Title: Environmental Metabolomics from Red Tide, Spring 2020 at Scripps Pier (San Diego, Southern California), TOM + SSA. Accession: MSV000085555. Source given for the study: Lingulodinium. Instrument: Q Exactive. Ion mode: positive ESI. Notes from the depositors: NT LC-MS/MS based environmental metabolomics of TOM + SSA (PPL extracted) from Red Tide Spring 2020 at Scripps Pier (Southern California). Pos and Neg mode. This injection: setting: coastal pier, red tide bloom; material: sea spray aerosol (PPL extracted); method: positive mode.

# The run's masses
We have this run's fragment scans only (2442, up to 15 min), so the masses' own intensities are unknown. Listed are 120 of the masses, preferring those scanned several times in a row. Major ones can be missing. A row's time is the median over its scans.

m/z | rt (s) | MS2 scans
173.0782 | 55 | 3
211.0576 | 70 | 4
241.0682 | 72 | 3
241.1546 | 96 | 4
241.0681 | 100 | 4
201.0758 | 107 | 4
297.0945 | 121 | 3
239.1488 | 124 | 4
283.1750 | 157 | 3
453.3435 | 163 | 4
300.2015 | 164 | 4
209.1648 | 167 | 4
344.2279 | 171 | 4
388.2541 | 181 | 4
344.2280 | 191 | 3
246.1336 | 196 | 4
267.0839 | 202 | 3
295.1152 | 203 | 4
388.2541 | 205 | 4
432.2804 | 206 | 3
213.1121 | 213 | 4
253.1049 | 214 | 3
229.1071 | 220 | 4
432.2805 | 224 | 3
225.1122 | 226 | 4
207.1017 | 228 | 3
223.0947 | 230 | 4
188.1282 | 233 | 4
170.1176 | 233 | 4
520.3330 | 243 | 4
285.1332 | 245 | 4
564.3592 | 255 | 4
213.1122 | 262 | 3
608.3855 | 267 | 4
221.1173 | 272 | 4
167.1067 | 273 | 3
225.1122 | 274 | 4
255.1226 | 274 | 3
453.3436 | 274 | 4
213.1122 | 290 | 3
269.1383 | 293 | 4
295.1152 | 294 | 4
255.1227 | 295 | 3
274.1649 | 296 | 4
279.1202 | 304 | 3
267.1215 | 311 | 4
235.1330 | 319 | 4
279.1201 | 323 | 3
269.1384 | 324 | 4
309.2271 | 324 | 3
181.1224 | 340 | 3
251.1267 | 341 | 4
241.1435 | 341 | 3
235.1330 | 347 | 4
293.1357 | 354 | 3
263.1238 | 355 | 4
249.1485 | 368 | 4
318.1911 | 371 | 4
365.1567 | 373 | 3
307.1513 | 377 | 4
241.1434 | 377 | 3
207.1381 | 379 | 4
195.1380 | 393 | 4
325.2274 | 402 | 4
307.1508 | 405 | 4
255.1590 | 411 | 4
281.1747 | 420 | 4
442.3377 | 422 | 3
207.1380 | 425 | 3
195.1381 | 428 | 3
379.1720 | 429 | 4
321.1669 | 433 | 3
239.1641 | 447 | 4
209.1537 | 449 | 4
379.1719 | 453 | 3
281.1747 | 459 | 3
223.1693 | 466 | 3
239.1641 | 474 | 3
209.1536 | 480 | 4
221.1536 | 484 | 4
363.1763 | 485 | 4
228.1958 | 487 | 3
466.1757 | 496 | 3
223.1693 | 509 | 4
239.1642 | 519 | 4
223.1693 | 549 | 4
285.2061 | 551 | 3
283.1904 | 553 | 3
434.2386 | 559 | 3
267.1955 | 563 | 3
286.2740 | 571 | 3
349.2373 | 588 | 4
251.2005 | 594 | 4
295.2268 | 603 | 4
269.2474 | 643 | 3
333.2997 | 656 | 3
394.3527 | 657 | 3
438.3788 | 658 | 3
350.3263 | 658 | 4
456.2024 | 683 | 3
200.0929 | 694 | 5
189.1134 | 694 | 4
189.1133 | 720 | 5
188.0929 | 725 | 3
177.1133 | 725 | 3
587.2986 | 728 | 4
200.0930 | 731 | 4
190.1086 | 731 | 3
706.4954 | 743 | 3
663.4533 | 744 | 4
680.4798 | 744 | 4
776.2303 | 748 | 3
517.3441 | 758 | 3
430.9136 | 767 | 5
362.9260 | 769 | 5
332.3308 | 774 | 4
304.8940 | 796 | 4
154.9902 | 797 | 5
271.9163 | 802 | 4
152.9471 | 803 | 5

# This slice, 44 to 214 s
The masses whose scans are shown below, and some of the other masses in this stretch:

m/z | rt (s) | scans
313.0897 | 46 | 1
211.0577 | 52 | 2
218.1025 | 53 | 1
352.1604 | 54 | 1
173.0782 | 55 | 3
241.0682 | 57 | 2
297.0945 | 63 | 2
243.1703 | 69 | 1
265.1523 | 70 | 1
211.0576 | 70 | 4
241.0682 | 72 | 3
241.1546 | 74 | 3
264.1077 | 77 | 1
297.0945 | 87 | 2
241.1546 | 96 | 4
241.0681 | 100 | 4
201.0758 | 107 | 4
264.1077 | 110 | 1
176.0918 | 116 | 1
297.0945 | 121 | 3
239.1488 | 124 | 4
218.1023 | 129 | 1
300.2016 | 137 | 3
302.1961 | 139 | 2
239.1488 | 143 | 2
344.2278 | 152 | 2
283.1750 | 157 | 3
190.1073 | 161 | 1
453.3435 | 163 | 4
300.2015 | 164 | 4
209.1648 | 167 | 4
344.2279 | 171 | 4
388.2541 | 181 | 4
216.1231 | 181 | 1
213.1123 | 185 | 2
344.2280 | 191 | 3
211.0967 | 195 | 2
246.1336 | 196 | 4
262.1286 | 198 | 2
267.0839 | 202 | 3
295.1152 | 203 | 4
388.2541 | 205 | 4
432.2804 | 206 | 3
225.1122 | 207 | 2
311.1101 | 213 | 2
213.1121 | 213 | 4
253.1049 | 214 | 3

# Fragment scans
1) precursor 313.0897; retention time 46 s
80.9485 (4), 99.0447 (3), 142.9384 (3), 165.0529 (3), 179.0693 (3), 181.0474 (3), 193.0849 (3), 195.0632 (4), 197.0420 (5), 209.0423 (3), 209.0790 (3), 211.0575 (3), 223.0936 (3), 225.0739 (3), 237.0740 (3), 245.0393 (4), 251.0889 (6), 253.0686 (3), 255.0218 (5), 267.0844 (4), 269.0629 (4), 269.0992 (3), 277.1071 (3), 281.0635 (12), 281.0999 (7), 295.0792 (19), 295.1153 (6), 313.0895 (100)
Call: C12H18NaO8+; most likely C12H18O8 as [M+Na]+. No structure assigned. (p = 0.77).
Peak formulas, by exact mass:
- 313.0895 C12H18NaO8+ precursor
- 295.0792 C12H16NaO7+ (H2O lost)
- 281.0635 C11H14NaO7+ (CH4O lost)
- 269.0629 C10H14NaO7+ (C2H4O lost)
- 267.0844 C11H16NaO6+ (CH2O2 lost)
- 253.0686 C10H14NaO6+ (C2H4O2 lost)
- 251.0889 C11H16NaO5+ (CH2O3 lost)
- 237.0740 C10H14NaO5+ (C2H4O3 lost)
- 225.0739 C9H14NaO5+ (C3H4O3 lost)
- 211.0575 C8H12NaO5+
- 209.0790 C9H14NaO4+
- 209.0423 C8H10NaO5+
- 197.0420 C7H10NaO5+
- 195.0632 C8H12NaO4+
- 193.0849 C9H14NaO3+
- 181.0474 C7H10NaO4+
- 179.0693 C8H12NaO3+
- 165.0529 C7H10NaO3+
- 99.0447 C5H7O2+

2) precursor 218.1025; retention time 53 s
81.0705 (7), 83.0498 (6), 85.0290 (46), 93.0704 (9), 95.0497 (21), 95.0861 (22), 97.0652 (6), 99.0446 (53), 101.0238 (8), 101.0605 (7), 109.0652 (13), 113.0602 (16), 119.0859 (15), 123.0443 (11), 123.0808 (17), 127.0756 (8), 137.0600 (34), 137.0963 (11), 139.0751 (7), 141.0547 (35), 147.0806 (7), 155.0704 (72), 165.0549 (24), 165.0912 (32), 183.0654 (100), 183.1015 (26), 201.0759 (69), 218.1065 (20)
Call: C9H16NO5+; most likely C9H12O5 as [M+NH4]+. No structure assigned. (p = 0.99).
Peak formulas, by exact mass:
- 201.0759 C9H13O5+ (NH3 lost)
- 183.0654 C9H11O4+ (H2O + NH3 lost)
- 165.0549 C9H9O3+ (2 H2O + NH3 lost)
- 155.0704 C8H11O3+ (CH5NO2 lost)
- 141.0547 C7H9O3+ (C2H7NO2 lost)
- 139.0751 C8H11O2+ (CH5NO3 lost)
- 137.0600 C8H9O2+
- 127.0756 C7H11O2+ (C2H5NO3 lost)
- 123.0443 C7H7O2+
- 113.0602 C6H9O2+
- 109.0652 C7H9O+
- 101.0605 C5H9O2+
- 101.0238 C4H5O3+
- 99.0446 C5H7O2+
- 97.0652 C6H9O+
- 95.0861 C7H11+
- 95.0497 C6H7O+
- 93.0704 C7H9+
- 85.0290 C4H5O2+
- 83.0498 C5H7O+
- 81.0705 C6H9+

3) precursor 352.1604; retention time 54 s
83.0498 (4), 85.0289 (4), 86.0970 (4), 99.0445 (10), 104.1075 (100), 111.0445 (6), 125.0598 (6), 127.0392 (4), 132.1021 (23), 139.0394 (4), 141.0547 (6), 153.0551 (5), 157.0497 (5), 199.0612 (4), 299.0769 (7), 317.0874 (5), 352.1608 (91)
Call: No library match. Tentative formulas, best first: C14H26NO9+ 0.79. Under C14H26NO9+: fragment formulas: 157.0497 C7H9O4+, 153.0551 C8H9O3+, 141.0547 C7H9O3+, 139.0394 C7H7O3+, 127.0392 C6H7O3+, 125.0598 C7H9O2+, 111.0445 C6H7O2+, 99.0445 C5H7O2+, 85.0289 C4H5O2+, 83.0498 C5H7O+.

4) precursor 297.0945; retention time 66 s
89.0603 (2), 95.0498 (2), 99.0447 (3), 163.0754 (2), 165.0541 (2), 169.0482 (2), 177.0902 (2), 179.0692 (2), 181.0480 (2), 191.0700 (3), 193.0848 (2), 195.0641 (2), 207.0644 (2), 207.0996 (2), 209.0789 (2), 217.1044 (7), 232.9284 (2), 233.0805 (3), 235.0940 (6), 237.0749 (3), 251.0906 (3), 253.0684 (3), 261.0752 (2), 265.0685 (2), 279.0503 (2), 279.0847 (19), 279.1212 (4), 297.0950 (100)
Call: C12H18NaO7+; most likely C12H18O7 as [M+Na]+. No structure assigned. (p = 0.94).
Peak formulas, by exact mass:
- 297.0950 C12H18NaO7+ precursor
- 279.0847 C12H16NaO6+ (H2O lost)
- 265.0685 C11H14NaO6+ (CH4O lost)
- 253.0684 C10H14NaO6+ (C2H4O lost)
- 237.0749 C10H14NaO5+ (C2H4O2 lost)
- 235.0940 C11H16NaO4+ (CH2O3 lost)
- 209.0789 C9H14NaO4+ (C3H4O3 lost)
- 207.0996 C10H16NaO3+ (C2H2O4 lost)
- 195.0641 C8H12NaO4+
- 193.0848 C9H14NaO3+
- 191.0700 C11H11O3+
- 181.0480 C7H10NaO4+
- 179.0692 C8H12NaO3+
- 169.0482 C6H10NaO4+
- 165.0541 C9H9O3+
- 163.0754 C10H11O2+
- 99.0447 C5H7O2+
- 95.0498 C6H7O+
- 89.0603 C4H9O2+

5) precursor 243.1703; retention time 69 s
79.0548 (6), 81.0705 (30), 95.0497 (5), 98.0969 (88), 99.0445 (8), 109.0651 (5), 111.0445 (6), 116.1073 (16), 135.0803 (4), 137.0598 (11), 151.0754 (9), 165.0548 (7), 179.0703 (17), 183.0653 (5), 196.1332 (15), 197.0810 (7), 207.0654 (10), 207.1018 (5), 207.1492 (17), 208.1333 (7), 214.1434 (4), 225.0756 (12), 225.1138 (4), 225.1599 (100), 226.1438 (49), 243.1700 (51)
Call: Ion formula C12H23N2O3+; adduct and structure open. (p = 0.99).
Peak formulas, by exact mass:
- 243.1700 C12H23N2O3+ precursor
- 226.1438 C12H20NO3+ (NH3 lost)
- 225.1599 C12H21N2O2+ (H2O lost)
- 214.1434 C11H20NO3+ (CH3N lost)
- 208.1333 C12H18NO2+ (H2O + NH3 lost)
- 207.1492 C12H19N2O+ (2 H2O lost)
- 196.1332 C11H18NO2+ (CH5NO lost)
- 151.0754 C9H11O2+
- 116.1073 C6H14NO+
- 111.0445 C6H7O2+
- 109.0651 C7H9O+
- 99.0445 C5H7O2+
- 98.0969 C6H12N+
- 95.0497 C6H7O+
- 81.0705 C6H9+
- 79.0548 C6H7+

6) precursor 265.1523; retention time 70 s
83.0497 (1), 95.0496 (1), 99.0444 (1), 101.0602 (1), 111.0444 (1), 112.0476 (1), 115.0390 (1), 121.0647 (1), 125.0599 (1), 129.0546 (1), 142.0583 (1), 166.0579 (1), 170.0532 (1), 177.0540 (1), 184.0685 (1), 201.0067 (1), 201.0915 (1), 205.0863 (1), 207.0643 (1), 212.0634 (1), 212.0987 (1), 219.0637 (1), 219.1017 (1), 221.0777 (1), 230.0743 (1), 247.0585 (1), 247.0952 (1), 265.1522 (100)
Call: Ion formula C12H22N2NaO3+; adduct and structure open. Another ion of the same compound would help confirm this.

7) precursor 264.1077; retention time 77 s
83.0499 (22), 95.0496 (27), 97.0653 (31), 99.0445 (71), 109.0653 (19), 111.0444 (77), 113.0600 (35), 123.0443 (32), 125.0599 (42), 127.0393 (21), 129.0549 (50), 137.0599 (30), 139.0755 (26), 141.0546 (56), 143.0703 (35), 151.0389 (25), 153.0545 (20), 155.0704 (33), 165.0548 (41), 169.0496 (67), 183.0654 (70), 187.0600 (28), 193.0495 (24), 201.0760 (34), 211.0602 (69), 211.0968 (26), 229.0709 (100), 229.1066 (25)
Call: C10H18NO7+; most likely C10H14O7 as [M+NH4]+. No structure assigned. (p = 0.98).
Peak formulas, by exact mass:
- 229.0709 C10H13O6+ (H2O + NH3 lost)
- 211.0602 C10H11O5+ (2 H2O + NH3 lost)
- 201.0760 C9H13O5+ (CH5NO2 lost)
- 193.0495 C10H9O4+
- 187.0600 C8H11O5+ (C2H7NO2 lost)
- 183.0654 C9H11O4+
- 169.0496 C8H9O4+
- 165.0548 C9H9O3+
- 155.0704 C8H11O3+
- 153.0545 C8H9O3+
- 151.0389 C8H7O3+
- 143.0703 C7H11O3+
- 141.0546 C7H9O3+
- 139.0755 C8H11O2+
- 137.0599 C8H9O2+
- 129.0549 C6H9O3+
- 127.0393 C6H7O3+
- 125.0599 C7H9O2+
- 123.0443 C7H7O2+
- 113.0600 C6H9O2+
- 111.0444 C6H7O2+
- 109.0653 C7H9O+
- 99.0445 C5H7O2+
- 97.0653 C6H9O+
- 95.0496 C6H7O+
- 83.0499 C5H7O+

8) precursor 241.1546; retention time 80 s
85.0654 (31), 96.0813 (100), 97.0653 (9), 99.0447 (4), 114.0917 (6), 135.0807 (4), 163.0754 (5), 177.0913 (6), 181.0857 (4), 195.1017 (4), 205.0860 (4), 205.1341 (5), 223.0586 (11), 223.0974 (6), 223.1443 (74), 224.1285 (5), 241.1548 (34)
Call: Ion formula C12H21N2O3+; adduct and structure open. (p = 1.00).
Peak formulas, by exact mass:
- 241.1548 C12H21N2O3+ precursor
- 224.1285 C12H18NO3+ (NH3 lost)
- 223.1443 C12H19N2O2+ (H2O lost)
- 205.1341 C12H17N2O+ (2 H2O lost)
- 195.1017 C11H15O3+ (CH6N2 lost)
- 181.0857 C10H13O3+ (C2H8N2 lost)
- 177.0913 C11H13O2+
- 163.0754 C10H11O2+
- 114.0917 C6H12NO+
- 99.0447 C5H7O2+
- 97.0653 C6H9O+
- 96.0813 C6H10N+
- 85.0654 C5H9O+

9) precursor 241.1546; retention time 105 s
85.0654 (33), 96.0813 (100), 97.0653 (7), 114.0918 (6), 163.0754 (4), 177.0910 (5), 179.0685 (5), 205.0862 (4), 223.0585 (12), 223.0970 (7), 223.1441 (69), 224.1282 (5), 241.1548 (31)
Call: Ion formula C12H21N2O3+; adduct and structure open. (p = 1.00).
Peak formulas, by exact mass:
- 241.1548 C12H21N2O3+ precursor
- 224.1282 C12H18NO3+ (NH3 lost)
- 223.1441 C12H19N2O2+ (H2O lost)
- 177.0910 C11H13O2+
- 163.0754 C10H11O2+
- 114.0918 C6H12NO+
- 97.0653 C6H9O+
- 96.0813 C6H10N+
- 85.0654 C5H9O+

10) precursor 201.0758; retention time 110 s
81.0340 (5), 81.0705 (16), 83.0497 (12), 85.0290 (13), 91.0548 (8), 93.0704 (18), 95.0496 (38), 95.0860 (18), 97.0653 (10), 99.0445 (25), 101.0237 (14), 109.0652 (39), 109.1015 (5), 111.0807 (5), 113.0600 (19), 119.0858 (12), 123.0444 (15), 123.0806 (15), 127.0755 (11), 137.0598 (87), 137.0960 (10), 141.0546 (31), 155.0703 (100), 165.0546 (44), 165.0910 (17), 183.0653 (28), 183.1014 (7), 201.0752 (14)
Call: Ion formula C9H13O5+; adduct and structure open. (p = 0.98).
Peak formulas, by exact mass:
- 201.0752 C9H13O5+ precursor
- 183.0653 C9H11O4+ (H2O lost)
- 165.0546 C9H9O3+ (2 H2O lost)
- 155.0703 C8H11O3+ (CH2O2 lost)
- 141.0546 C7H9O3+ (C2H4O2 lost)
- 137.0598 C8H9O2+ (CH2O2 + H2O lost)
- 127.0755 C7H11O2+ (C2H2O3 lost)
- 123.0444 C7H7O2+ (C2H6O3 lost)
- 113.0600 C6H9O2+ (C3H4O3 lost)
- 111.0807 C7H11O+ (C2H2O4 lost)
- 109.0652 C7H9O+ (C2H4O4 lost)
- 101.0237 C4H5O3+
- 99.0445 C5H7O2+
- 97.0653 C6H9O+
- 95.0860 C7H11+
- 95.0496 C6H7O+
- 93.0704 C7H9+
- 91.0548 C7H7+
- 85.0290 C4H5O2+
- 83.0497 C5H7O+
- 81.0705 C6H9+
- 81.0340 C5H5O+

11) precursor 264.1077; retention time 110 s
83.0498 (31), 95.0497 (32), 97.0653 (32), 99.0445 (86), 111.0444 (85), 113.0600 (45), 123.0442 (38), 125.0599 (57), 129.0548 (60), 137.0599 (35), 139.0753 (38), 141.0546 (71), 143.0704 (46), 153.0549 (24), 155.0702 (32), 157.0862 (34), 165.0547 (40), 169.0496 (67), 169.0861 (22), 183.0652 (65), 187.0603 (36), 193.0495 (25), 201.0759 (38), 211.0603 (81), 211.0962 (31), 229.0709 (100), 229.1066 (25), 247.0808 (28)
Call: C10H18NO7+; most likely C10H14O7 as [M+NH4]+. No structure assigned. (p = 0.98).
Peak formulas, by exact mass:
- 247.0808 C10H15O7+ (NH3 lost)
- 229.0709 C10H13O6+ (H2O + NH3 lost)
- 211.0603 C10H11O5+ (2 H2O + NH3 lost)
- 201.0759 C9H13O5+ (CH5NO2 lost)
- 193.0495 C10H9O4+
- 187.0603 C8H11O5+ (C2H7NO2 lost)
- 183.0652 C9H11O4+
- 169.0861 C9H13O3+ (CH5NO4 lost)
- 169.0496 C8H9O4+
- 165.0547 C9H9O3+
- 157.0862 C8H13O3+
- 155.0702 C8H11O3+
- 153.0549 C8H9O3+
- 143.0704 C7H11O3+
- 141.0546 C7H9O3+
- 139.0753 C8H11O2+
- 137.0599 C8H9O2+
- 129.0548 C6H9O3+
- 125.0599 C7H9O2+
- 123.0442 C7H7O2+
- 113.0600 C6H9O2+
- 111.0444 C6H7O2+
- 99.0445 C5H7O2+
- 97.0653 C6H9O+
- 95.0497 C6H7O+
- 83.0498 C5H7O+

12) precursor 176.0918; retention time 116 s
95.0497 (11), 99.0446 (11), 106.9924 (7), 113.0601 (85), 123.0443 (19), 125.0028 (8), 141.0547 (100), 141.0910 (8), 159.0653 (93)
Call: C7H14NO4+; most likely C7H10O4 as [M+NH4]+. No structure assigned. (p = 0.93).
Peak formulas, by exact mass:
- 159.0653 C7H11O4+ (NH3 lost)
- 141.0547 C7H9O3+ (H2O + NH3 lost)
- 123.0443 C7H7O2+ (2 H2O + NH3 lost)
- 113.0601 C6H9O2+ (CH5NO2 lost)
- 99.0446 C5H7O2+ (C2H7NO2 lost)
- 95.0497 C6H7O+

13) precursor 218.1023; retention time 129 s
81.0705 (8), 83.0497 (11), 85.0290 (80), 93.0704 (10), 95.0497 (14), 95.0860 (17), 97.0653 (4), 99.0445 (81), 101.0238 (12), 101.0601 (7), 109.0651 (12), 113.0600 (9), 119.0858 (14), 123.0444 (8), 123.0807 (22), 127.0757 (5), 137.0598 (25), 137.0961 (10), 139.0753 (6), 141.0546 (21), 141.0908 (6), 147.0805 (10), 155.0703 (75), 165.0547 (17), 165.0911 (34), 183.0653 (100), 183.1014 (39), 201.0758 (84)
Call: C9H16NO5+; most likely C9H12O5 as [M+NH4]+. No structure assigned. (p = 0.99).
Peak formulas, by exact mass:
- 201.0758 C9H13O5+ (NH3 lost)
- 183.0653 C9H11O4+ (H2O + NH3 lost)
- 165.0547 C9H9O3+ (2 H2O + NH3 lost)
- 155.0703 C8H11O3+ (CH5NO2 lost)
- 141.0908 C8H13O2+ (CH3NO3 lost)
- 141.0546 C7H9O3+ (C2H7NO2 lost)
- 139.0753 C8H11O2+ (CH5NO3 lost)
- 137.0598 C8H9O2+
- 127.0757 C7H11O2+ (C2H5NO3 lost)
- 123.0444 C7H7O2+
- 113.0600 C6H9O2+
- 109.0651 C7H9O+
- 101.0601 C5H9O2+
- 101.0238 C4H5O3+
- 99.0445 C5H7O2+
- 97.0653 C6H9O+
- 95.0860 C7H11+
- 95.0497 C6H7O+
- 93.0704 C7H9+
- 85.0290 C4H5O2+
- 83.0497 C5H7O+
- 81.0705 C6H9+

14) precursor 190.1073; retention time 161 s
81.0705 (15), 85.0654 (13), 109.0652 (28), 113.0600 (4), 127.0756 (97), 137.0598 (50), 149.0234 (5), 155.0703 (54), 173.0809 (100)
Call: Ion formula C8H16NO4+; adduct and structure open. (p = 1.00).
Peak formulas, by exact mass:
- 173.0809 C8H13O4+ (NH3 lost)
- 155.0703 C8H11O3+ (H2O + NH3 lost)
- 137.0598 C8H9O2+ (2 H2O + NH3 lost)
- 127.0756 C7H11O2+ (CH5NO2 lost)
- 113.0600 C6H9O2+ (C2H7NO2 lost)
- 109.0652 C7H9O+
- 85.0654 C5H9O+
- 81.0705 C6H9+

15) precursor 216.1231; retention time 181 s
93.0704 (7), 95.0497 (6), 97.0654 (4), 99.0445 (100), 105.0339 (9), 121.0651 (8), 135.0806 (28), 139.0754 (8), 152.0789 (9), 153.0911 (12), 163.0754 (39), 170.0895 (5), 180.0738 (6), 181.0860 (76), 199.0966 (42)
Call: Ion formula C10H18NO4+; adduct and structure open. (p = 1.00).
Peak formulas, by exact mass:
- 199.0966 C10H15O4+ (NH3 lost)
- 181.0860 C10H13O3+ (H2O + NH3 lost)
- 163.0754 C10H11O2+ (2 H2O + NH3 lost)
- 153.0911 C9H13O2+ (CH5NO2 lost)
- 139.0754 C8H11O2+ (C2H7NO2 lost)
- 121.0651 C8H9O+
- 105.0339 C7H5O+
- 99.0445 C5H7O2+
- 97.0654 C6H9O+
- 95.0497 C6H7O+
- 93.0704 C7H9+

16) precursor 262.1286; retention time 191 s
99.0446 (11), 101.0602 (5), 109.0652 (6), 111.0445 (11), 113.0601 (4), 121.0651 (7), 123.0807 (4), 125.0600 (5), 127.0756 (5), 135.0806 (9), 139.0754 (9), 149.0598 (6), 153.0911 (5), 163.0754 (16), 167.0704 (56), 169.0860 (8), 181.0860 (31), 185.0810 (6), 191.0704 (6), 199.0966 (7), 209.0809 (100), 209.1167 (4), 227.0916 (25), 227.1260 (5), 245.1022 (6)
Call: C11H20NO6+; most likely C11H16O6 as [M+NH4]+. No structure assigned. (p = 0.99).
Peak formulas, by exact mass:
- 245.1022 C11H17O6+ (NH3 lost)
- 227.0916 C11H15O5+ (H2O + NH3 lost)
- 209.0809 C11H13O4+ (2 H2O + NH3 lost)
- 199.0966 C10H15O4+ (CH5NO2 lost)
- 191.0704 C11H11O3+
- 185.0810 C9H13O4+ (C2H7NO2 lost)
- 181.0860 C10H13O3+
- 169.0860 C9H13O3+ (C2H7NO3 lost)
- 167.0704 C9H11O3+
- 163.0754 C10H11O2+
- 153.0911 C9H13O2+
- 149.0598 C9H9O2+
- 139.0754 C8H11O2+
- 127.0756 C7H11O2+
- 125.0600 C7H9O2+
- 121.0651 C8H9O+
- 113.0601 C6H9O2+
- 111.0445 C6H7O2+
- 109.0652 C7H9O+
- 101.0602 C5H9O2+
- 99.0446 C5H7O2+

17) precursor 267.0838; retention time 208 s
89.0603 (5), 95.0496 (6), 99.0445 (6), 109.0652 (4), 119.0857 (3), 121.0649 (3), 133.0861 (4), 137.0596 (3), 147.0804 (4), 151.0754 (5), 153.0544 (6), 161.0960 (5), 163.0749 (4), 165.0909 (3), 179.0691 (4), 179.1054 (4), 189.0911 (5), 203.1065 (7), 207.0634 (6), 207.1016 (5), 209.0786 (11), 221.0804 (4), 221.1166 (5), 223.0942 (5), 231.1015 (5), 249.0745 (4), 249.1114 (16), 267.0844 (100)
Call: This mass peaks at the same time as that of scan 16, and together they fit one molecule, C11H16O6, as [M+NH4]+ there and [M+Na]+ here. The ion is then C11H16NaO6+.
Peak formulas, by exact mass:
- 267.0844 C11H16NaO6+ precursor
- 249.0745 C11H14NaO5+ (H2O lost)
- 223.0942 C10H16NaO4+ (CO2 lost)
- 209.0786 C9H14NaO4+ (C2H2O2 lost)
- 207.0634 C9H12NaO4+ (C2H4O2 lost)
- 179.1054 C9H16NaO2+ (C2O4 lost)
- 179.0691 C8H12NaO3+ (C3H4O3 lost)
- 165.0909 C10H13O2+
- 163.0749 C10H11O2+
- 153.0544 C8H9O3+
- 151.0754 C9H11O2+
- 147.0804 C10H11O+
- 137.0596 C8H9O2+
- 133.0861 C6H13O3+
- 121.0649 C8H9O+
- 119.0857 C9H11+
- 109.0652 C7H9O+
- 99.0445 C5H7O2+
- 95.0496 C6H7O+
- 89.0603 C4H9O2+

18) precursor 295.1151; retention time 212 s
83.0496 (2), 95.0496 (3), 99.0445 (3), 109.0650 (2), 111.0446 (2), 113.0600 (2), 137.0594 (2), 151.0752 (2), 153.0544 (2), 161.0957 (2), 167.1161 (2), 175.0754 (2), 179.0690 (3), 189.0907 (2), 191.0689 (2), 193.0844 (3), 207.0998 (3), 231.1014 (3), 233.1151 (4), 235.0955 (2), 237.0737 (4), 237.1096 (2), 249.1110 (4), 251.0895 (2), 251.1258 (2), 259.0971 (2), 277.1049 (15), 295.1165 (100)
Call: C13H20NaO6+; most likely C13H20O6 as [M+Na]+. No structure assigned. (p = 0.79).
Peak formulas, by exact mass:
- 295.1165 C13H20NaO6+ precursor
- 277.1049 C13H18NaO5+ (H2O lost)
- 251.1258 C12H20NaO4+ (CO2 lost)
- 251.0895 C11H16NaO5+ (C2H4O lost)
- 249.1110 C12H18NaO4+ (CH2O2 lost)
- 237.1096 C11H18NaO4+ (C2H2O2 lost)
- 237.0737 C10H14NaO5+ (C3H6O lost)
- 235.0955 C11H16NaO4+ (C2H4O2 lost)
- 233.1151 C12H18NaO3+ (CH2O3 lost)
- 207.0998 C10H16NaO3+ (C3H4O3 lost)
- 193.0844 C9H14NaO3+
- 191.0689 C9H12NaO3+
- 189.0907 C12H13O2+
- 179.0690 C8H12NaO3+
- 175.0754 C11H11O2+
- 161.0957 C11H13O+
- 153.0544 C8H9O3+
- 151.0752 C9H11O2+
- 137.0594 C8H9O2+
- 113.0600 C6H9O2+
- 111.0446 C6H7O2+
- 109.0650 C7H9O+
- 99.0445 C5H7O2+
- 95.0496 C6H7O+
- 83.0496 C5H7O+

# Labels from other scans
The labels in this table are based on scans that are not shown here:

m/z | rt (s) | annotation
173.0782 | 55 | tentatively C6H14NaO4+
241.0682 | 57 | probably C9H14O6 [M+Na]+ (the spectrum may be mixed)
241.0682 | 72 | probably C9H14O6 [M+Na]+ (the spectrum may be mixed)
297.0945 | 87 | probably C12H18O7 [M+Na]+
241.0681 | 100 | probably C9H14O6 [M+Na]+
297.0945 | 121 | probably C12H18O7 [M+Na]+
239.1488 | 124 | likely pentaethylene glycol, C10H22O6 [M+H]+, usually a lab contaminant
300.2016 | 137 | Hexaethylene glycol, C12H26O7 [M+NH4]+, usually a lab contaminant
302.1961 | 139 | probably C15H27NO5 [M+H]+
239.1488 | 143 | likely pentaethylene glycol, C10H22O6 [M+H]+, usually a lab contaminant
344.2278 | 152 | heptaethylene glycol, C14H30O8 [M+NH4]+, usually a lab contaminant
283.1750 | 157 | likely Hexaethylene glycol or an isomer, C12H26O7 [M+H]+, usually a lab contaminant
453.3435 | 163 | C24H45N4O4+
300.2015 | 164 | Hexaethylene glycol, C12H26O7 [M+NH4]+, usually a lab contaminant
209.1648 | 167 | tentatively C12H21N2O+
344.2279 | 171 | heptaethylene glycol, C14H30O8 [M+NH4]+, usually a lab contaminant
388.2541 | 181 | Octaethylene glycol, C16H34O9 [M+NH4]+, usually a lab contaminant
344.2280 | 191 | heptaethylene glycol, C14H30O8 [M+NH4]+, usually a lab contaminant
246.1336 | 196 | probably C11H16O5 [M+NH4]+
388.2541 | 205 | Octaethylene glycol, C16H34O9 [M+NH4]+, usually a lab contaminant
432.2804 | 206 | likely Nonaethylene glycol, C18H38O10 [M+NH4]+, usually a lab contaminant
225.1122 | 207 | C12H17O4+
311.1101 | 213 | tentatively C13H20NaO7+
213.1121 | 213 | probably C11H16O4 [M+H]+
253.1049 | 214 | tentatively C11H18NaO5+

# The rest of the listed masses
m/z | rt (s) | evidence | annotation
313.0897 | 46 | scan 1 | probably C12H18O8 [M+Na]+
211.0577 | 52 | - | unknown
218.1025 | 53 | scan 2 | probably C9H12O5 [M+NH4]+
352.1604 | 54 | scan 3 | unknown
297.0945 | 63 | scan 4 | probably C12H18O7 [M+Na]+
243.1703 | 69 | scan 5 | C12H23N2O3+
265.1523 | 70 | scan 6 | probably C12H22N2NaO3+
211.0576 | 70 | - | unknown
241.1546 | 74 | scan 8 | C12H21N2O3+
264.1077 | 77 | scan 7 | probably C10H14O7 [M+NH4]+
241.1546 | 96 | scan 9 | C12H21N2O3+
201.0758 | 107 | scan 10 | C9H13O5+
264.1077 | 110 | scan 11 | probably C10H14O7 [M+NH4]+
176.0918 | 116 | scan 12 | probably C7H10O4 [M+NH4]+
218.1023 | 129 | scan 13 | probably C9H12O5 [M+NH4]+
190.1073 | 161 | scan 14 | C8H16NO4+
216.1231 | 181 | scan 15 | C10H18NO4+
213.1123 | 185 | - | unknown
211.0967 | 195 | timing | probably [M+H-H2O]+ of the molecule that gives 246.1336 (C11H16O5)
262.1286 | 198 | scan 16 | probably C11H16O6 [M+NH4]+
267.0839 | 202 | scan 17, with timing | probably [M+Na]+ of the molecule that gives 262.1286 (C11H16O6)
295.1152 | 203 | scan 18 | probably C13H20O6 [M+Na]+

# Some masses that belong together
- At 196 s, 2 masses probably come from one molecule, C11H16O5: 246.1336 [M+NH4]+ and 211.0967 [M+H-H2O]+.
- At 198 s, 2 masses probably come from one molecule, C11H16O6: 262.1286 [M+NH4]+ and 267.0839 [M+Na]+.